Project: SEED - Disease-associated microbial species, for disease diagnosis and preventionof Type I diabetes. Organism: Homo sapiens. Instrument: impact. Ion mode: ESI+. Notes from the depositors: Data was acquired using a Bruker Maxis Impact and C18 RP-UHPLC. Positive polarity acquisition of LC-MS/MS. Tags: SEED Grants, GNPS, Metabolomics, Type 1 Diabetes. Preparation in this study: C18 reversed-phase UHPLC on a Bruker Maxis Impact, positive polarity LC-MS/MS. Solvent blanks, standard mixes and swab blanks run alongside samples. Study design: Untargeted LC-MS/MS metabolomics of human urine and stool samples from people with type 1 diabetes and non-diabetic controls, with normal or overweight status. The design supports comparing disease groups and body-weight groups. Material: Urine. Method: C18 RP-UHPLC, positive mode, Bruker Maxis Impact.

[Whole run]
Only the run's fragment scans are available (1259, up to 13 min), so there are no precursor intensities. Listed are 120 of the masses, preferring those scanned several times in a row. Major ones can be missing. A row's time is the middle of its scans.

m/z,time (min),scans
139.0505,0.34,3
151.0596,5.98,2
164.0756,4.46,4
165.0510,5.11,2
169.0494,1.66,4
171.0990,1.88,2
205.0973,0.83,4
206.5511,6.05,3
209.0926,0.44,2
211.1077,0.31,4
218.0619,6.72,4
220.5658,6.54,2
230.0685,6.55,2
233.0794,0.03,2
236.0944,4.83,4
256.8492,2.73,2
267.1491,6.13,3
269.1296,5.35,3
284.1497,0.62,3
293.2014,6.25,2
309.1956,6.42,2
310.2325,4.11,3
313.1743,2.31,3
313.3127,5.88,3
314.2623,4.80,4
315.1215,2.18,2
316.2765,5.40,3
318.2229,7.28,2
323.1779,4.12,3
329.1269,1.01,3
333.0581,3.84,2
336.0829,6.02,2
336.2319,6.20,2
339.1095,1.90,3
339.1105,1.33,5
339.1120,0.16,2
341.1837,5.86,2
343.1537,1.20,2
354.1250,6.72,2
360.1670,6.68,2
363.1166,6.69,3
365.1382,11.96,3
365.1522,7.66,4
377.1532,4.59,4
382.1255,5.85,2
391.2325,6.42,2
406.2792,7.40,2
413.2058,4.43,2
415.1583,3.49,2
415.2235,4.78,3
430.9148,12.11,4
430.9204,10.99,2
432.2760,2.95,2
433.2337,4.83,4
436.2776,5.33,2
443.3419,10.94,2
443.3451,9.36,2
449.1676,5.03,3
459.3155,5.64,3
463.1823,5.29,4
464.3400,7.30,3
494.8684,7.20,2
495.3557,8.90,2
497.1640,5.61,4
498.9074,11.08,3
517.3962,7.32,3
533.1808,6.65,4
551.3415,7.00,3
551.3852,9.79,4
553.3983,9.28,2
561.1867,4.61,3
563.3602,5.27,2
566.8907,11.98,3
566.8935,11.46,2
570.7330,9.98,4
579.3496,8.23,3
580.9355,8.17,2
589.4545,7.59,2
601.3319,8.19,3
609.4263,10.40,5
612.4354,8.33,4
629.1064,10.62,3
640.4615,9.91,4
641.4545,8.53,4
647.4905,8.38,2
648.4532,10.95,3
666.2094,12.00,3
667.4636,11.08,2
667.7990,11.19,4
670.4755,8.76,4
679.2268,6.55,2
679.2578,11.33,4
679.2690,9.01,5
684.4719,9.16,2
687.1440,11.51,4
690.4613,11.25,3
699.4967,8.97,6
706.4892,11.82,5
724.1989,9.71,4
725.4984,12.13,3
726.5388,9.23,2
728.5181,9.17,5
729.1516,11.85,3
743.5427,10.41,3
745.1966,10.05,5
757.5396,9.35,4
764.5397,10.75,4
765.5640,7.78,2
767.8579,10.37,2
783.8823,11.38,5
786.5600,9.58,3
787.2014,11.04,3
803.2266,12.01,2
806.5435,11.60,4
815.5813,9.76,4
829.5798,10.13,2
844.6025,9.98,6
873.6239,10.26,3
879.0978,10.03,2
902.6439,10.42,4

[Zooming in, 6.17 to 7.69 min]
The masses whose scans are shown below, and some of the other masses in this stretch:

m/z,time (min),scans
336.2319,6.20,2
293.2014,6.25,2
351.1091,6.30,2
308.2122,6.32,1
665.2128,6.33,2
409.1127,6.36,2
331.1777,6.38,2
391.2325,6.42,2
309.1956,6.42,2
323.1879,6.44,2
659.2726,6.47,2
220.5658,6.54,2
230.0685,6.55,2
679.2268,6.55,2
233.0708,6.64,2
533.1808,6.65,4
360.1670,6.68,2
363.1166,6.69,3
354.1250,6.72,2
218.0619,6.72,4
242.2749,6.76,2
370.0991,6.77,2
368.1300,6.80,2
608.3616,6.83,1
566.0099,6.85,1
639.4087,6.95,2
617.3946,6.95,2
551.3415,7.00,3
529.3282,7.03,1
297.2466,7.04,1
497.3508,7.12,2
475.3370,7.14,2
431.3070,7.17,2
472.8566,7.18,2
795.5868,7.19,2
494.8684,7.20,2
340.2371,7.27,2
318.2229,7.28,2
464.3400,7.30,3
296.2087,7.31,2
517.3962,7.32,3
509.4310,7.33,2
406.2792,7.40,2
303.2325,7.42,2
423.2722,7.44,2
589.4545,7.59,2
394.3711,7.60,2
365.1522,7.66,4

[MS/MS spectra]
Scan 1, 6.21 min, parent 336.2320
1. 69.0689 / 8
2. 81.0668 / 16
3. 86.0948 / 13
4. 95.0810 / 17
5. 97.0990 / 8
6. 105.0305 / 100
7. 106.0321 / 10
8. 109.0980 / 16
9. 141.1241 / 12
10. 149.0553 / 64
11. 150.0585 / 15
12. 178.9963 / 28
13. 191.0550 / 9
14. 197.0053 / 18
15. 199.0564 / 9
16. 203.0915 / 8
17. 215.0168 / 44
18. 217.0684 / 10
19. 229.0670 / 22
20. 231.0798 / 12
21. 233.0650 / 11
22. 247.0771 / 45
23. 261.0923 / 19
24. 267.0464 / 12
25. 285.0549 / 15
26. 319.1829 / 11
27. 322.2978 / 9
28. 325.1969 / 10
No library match. No confident formula. Fragments with one fitting formula: 86.0948 C5H12N+, 69.0689 C5H9+.

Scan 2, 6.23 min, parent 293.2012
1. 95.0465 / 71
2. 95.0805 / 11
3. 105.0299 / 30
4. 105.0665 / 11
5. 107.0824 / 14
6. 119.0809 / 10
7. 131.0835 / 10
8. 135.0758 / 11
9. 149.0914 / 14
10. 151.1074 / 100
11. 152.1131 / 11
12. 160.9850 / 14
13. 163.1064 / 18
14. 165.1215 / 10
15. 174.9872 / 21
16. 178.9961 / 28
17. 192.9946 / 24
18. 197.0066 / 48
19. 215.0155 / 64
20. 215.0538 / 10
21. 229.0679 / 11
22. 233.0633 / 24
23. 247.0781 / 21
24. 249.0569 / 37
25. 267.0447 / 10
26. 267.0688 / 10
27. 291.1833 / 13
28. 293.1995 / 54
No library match. No confident formula.

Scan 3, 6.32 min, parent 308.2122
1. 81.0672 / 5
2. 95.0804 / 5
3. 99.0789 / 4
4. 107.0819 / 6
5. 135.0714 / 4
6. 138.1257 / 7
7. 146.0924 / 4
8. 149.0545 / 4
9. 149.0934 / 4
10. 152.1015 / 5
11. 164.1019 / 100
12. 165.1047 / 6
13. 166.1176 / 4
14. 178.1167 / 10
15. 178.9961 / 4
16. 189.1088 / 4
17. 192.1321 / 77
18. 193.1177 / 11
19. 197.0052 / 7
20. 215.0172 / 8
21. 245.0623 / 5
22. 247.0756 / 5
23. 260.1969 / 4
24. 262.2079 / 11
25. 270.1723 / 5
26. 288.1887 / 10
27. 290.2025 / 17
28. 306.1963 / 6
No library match. No confident formula. Neutral losses: H2O to 290.2025, CH2O2 to 262.2079.

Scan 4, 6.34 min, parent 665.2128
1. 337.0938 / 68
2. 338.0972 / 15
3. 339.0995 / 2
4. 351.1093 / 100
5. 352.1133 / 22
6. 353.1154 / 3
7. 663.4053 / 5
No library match. Candidate ion formulas, none certain: C31H37O16+ 0.16.

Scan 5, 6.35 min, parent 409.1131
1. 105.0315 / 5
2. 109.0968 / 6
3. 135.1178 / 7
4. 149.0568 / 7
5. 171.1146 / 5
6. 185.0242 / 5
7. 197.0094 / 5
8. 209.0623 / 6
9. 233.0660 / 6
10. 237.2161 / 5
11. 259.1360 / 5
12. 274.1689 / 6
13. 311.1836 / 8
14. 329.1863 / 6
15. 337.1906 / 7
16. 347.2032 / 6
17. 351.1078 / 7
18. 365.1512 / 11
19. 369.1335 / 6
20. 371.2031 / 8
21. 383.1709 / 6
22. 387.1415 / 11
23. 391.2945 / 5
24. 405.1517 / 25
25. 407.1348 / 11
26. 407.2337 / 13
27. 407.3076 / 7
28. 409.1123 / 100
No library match. No confident formula. Fragments with one fitting formula: 135.1178 C10H15+.

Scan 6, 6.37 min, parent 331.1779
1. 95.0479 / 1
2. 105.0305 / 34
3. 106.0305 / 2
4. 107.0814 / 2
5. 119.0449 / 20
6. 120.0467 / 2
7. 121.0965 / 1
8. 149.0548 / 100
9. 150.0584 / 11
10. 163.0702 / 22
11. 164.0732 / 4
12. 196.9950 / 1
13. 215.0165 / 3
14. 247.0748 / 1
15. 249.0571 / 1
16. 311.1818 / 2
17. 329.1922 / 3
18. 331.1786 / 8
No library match. Candidate ion formulas, none certain: C15H28N2O4P+ 0.16.

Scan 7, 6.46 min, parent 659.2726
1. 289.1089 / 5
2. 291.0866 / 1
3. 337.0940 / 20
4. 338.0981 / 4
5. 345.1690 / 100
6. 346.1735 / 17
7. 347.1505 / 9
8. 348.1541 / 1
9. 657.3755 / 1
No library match. Candidate ion formulas, none certain: C34H43O13+ 0.16.

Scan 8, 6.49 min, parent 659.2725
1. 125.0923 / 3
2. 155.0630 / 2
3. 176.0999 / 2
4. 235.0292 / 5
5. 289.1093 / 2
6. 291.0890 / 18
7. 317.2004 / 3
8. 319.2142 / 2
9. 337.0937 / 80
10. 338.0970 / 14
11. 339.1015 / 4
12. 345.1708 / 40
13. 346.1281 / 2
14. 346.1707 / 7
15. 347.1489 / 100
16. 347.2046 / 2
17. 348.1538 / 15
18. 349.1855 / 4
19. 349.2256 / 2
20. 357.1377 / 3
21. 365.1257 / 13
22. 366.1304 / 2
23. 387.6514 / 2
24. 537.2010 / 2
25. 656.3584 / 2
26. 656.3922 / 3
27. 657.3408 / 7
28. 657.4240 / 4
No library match. Candidate ion formulas, none certain: C34H43O13+ 0.21.

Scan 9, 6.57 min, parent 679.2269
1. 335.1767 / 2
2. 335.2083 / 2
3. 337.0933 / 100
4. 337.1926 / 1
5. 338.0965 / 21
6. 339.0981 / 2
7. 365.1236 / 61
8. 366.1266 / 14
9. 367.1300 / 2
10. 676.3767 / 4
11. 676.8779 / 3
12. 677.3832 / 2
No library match. Candidate ion formulas, none certain: C32H39O16+ 0.30.

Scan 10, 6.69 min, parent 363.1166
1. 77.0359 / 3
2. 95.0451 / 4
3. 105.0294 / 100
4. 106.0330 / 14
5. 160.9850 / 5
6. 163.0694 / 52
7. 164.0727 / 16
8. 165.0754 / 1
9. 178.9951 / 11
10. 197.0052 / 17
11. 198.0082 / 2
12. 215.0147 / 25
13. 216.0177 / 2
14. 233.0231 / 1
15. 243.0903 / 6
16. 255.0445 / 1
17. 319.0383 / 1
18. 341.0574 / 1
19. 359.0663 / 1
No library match. Candidate ion formulas, none certain: C18H17F2N2O4+ 0.20.

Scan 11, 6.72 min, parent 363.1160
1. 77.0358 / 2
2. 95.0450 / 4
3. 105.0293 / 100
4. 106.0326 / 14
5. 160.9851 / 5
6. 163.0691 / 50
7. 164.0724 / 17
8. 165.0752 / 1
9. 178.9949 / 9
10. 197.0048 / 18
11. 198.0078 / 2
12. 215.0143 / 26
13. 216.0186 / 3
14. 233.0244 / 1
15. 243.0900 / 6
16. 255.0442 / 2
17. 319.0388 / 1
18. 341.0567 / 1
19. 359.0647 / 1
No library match. Candidate ion formulas, none certain: C18H17F2N2O4+ 0.12.

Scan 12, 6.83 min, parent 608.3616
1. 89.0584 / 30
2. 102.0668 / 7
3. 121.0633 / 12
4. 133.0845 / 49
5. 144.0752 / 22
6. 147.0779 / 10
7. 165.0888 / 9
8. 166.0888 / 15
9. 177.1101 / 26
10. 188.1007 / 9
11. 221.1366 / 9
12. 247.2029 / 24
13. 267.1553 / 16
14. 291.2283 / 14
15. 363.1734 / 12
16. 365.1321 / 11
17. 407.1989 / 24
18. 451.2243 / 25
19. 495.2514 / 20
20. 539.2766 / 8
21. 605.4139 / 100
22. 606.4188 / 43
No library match. No confident formula. Fragments with one fitting formula: 144.0752 C5H10N3O2+, 89.0584 C4H9O2+. Often a marker: 89.0584 (polyethylene glycol unit); isomers are possible.

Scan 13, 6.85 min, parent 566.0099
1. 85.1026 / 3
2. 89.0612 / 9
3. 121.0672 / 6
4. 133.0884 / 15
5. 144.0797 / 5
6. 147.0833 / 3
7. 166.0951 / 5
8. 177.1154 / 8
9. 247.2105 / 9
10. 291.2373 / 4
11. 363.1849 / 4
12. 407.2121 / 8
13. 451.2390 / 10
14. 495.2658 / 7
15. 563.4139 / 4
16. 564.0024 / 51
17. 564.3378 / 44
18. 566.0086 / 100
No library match. No confident formula. Fragments with one fitting formula: 89.0612 C4H9O2+, 85.1026 C6H13+. Often a marker: 89.0612 (polyethylene glycol unit); isomers are possible.

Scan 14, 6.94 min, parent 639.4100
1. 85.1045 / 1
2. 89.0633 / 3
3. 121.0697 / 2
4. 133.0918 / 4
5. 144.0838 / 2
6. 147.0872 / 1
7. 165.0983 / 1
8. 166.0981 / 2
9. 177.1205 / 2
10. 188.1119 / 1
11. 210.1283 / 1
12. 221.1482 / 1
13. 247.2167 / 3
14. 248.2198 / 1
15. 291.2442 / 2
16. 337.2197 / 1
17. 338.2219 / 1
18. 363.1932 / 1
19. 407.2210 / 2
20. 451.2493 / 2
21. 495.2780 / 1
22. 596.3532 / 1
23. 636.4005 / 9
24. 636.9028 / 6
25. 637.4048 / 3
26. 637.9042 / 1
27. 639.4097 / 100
The ion is C33H60NaO10+. This ion alone may not settle the call.

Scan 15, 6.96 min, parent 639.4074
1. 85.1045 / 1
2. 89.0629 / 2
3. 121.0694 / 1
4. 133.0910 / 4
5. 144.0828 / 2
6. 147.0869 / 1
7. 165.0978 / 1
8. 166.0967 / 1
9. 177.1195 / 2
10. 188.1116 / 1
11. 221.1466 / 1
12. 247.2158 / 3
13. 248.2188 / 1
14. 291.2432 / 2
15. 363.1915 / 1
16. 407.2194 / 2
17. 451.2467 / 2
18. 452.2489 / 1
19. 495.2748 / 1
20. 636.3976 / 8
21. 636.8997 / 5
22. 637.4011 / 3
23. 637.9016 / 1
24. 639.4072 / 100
The ion is C33H60NaO10+. This ion alone may not settle the call.

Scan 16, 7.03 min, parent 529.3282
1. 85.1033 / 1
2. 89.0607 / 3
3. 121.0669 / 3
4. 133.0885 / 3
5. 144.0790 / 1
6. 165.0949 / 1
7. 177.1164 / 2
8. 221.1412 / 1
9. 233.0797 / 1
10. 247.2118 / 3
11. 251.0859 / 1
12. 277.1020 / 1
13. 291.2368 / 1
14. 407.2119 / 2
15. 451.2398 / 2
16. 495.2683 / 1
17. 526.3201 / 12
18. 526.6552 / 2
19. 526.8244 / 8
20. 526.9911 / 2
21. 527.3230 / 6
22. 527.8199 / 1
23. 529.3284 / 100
The ion is C26H51NaO7P+. This ion alone may not settle the call.

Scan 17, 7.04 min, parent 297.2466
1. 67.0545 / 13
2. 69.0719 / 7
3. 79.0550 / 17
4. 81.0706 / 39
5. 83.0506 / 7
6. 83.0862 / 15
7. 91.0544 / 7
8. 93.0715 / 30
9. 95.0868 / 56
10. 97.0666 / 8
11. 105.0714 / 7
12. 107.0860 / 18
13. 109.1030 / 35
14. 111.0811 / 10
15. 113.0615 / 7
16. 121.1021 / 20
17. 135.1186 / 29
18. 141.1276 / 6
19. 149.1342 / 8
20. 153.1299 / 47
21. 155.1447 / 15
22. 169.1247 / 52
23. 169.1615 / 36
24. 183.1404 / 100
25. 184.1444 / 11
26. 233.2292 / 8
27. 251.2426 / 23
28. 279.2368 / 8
The ion is C18H33O3+. A better scan would help confirm this.
Fragment ions: 233.2292 C17H29+ (loss of CH2O2 + H2O); 183.1404 C11H19O2+; 155.1447 C10H19O+; 149.1342 C11H17+; 141.1276 C9H17O+; 135.1186 C10H15+; 121.1021 C9H13+; 113.0615 C6H9O2+; 111.0811 C7H11O+; 109.1030 C8H13+; 107.0860 C8H11+; 105.0714 C8H9+; 97.0666 C6H9O+; 95.0868 C7H11+; 93.0715 C7H9+; 91.0544 C7H7+; 83.0862 C6H11+; 83.0506 C5H7O+; 81.0706 C6H9+; 79.0550 C6H7+; 67.0545 C5H7+

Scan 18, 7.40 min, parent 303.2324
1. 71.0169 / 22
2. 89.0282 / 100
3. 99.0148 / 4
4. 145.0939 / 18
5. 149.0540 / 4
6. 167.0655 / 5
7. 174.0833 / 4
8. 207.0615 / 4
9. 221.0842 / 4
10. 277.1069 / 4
Ion formula probably C18H32NaO2+. This ion alone may not settle the call. Some main peaks are unassigned, so the spectrum may be mixed.

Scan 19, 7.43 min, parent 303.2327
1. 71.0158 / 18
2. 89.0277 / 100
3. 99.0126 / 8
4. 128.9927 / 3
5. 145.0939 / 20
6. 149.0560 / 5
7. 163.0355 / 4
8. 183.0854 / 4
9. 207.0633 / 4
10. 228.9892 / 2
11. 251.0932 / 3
Ion formula probably C18H32NaO2+. This ion alone may not settle the call. Some main peaks are unassigned, so the spectrum may be mixed.

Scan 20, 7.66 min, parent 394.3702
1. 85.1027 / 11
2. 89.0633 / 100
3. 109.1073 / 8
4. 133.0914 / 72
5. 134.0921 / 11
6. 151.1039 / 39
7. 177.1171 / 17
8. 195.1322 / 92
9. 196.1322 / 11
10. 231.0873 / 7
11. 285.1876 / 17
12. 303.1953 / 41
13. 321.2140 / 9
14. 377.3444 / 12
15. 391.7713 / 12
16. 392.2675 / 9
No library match. No confident formula. Neutral losses: NH3 to 377.3444. Fragments with one fitting formula: 85.1027 C6H13+.

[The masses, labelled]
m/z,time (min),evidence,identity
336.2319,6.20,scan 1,unknown
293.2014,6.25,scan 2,unknown
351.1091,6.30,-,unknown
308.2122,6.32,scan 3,unknown
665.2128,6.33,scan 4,unknown
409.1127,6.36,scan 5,unknown
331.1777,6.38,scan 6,unknown
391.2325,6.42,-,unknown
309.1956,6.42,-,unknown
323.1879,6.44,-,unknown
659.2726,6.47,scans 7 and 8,unknown
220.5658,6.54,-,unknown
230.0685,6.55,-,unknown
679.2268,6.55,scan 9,unknown
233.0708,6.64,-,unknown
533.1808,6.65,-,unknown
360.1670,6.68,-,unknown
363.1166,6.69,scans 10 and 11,unknown
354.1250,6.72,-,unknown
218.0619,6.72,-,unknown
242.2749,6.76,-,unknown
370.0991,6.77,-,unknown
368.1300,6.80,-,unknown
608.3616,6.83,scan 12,unknown
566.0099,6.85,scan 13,unknown
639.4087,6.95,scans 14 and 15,probably C33H60NaO10+
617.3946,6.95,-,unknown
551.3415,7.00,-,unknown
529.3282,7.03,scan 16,probably C26H51NaO7P+
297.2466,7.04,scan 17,probably C18H33O3+
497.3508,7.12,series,"likely an ethoxylated polymer, in a series 44.026 Da apart in neutral mass"
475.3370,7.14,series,"likely an ethoxylated polymer, in a series 44.026 Da apart in neutral mass"
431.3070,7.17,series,"likely an ethoxylated polymer, in a series 44.026 Da apart in neutral mass"
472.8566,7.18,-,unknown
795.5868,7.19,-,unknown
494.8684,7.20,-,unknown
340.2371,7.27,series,"likely an ethoxylated polymer, in a series 44.026 Da apart in neutral mass"
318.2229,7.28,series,"likely an ethoxylated polymer, in a series 44.026 Da apart in neutral mass"
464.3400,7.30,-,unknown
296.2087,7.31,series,"likely an ethoxylated polymer, in a series 44.026 Da apart in neutral mass"
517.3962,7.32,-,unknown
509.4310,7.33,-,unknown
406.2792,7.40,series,"likely an ethoxylated polymer, in a series 44.026 Da apart in neutral mass"
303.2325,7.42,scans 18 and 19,tentatively C18H32NaO2+ (the spectrum may be mixed)
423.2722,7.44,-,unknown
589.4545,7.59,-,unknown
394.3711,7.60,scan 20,unknown
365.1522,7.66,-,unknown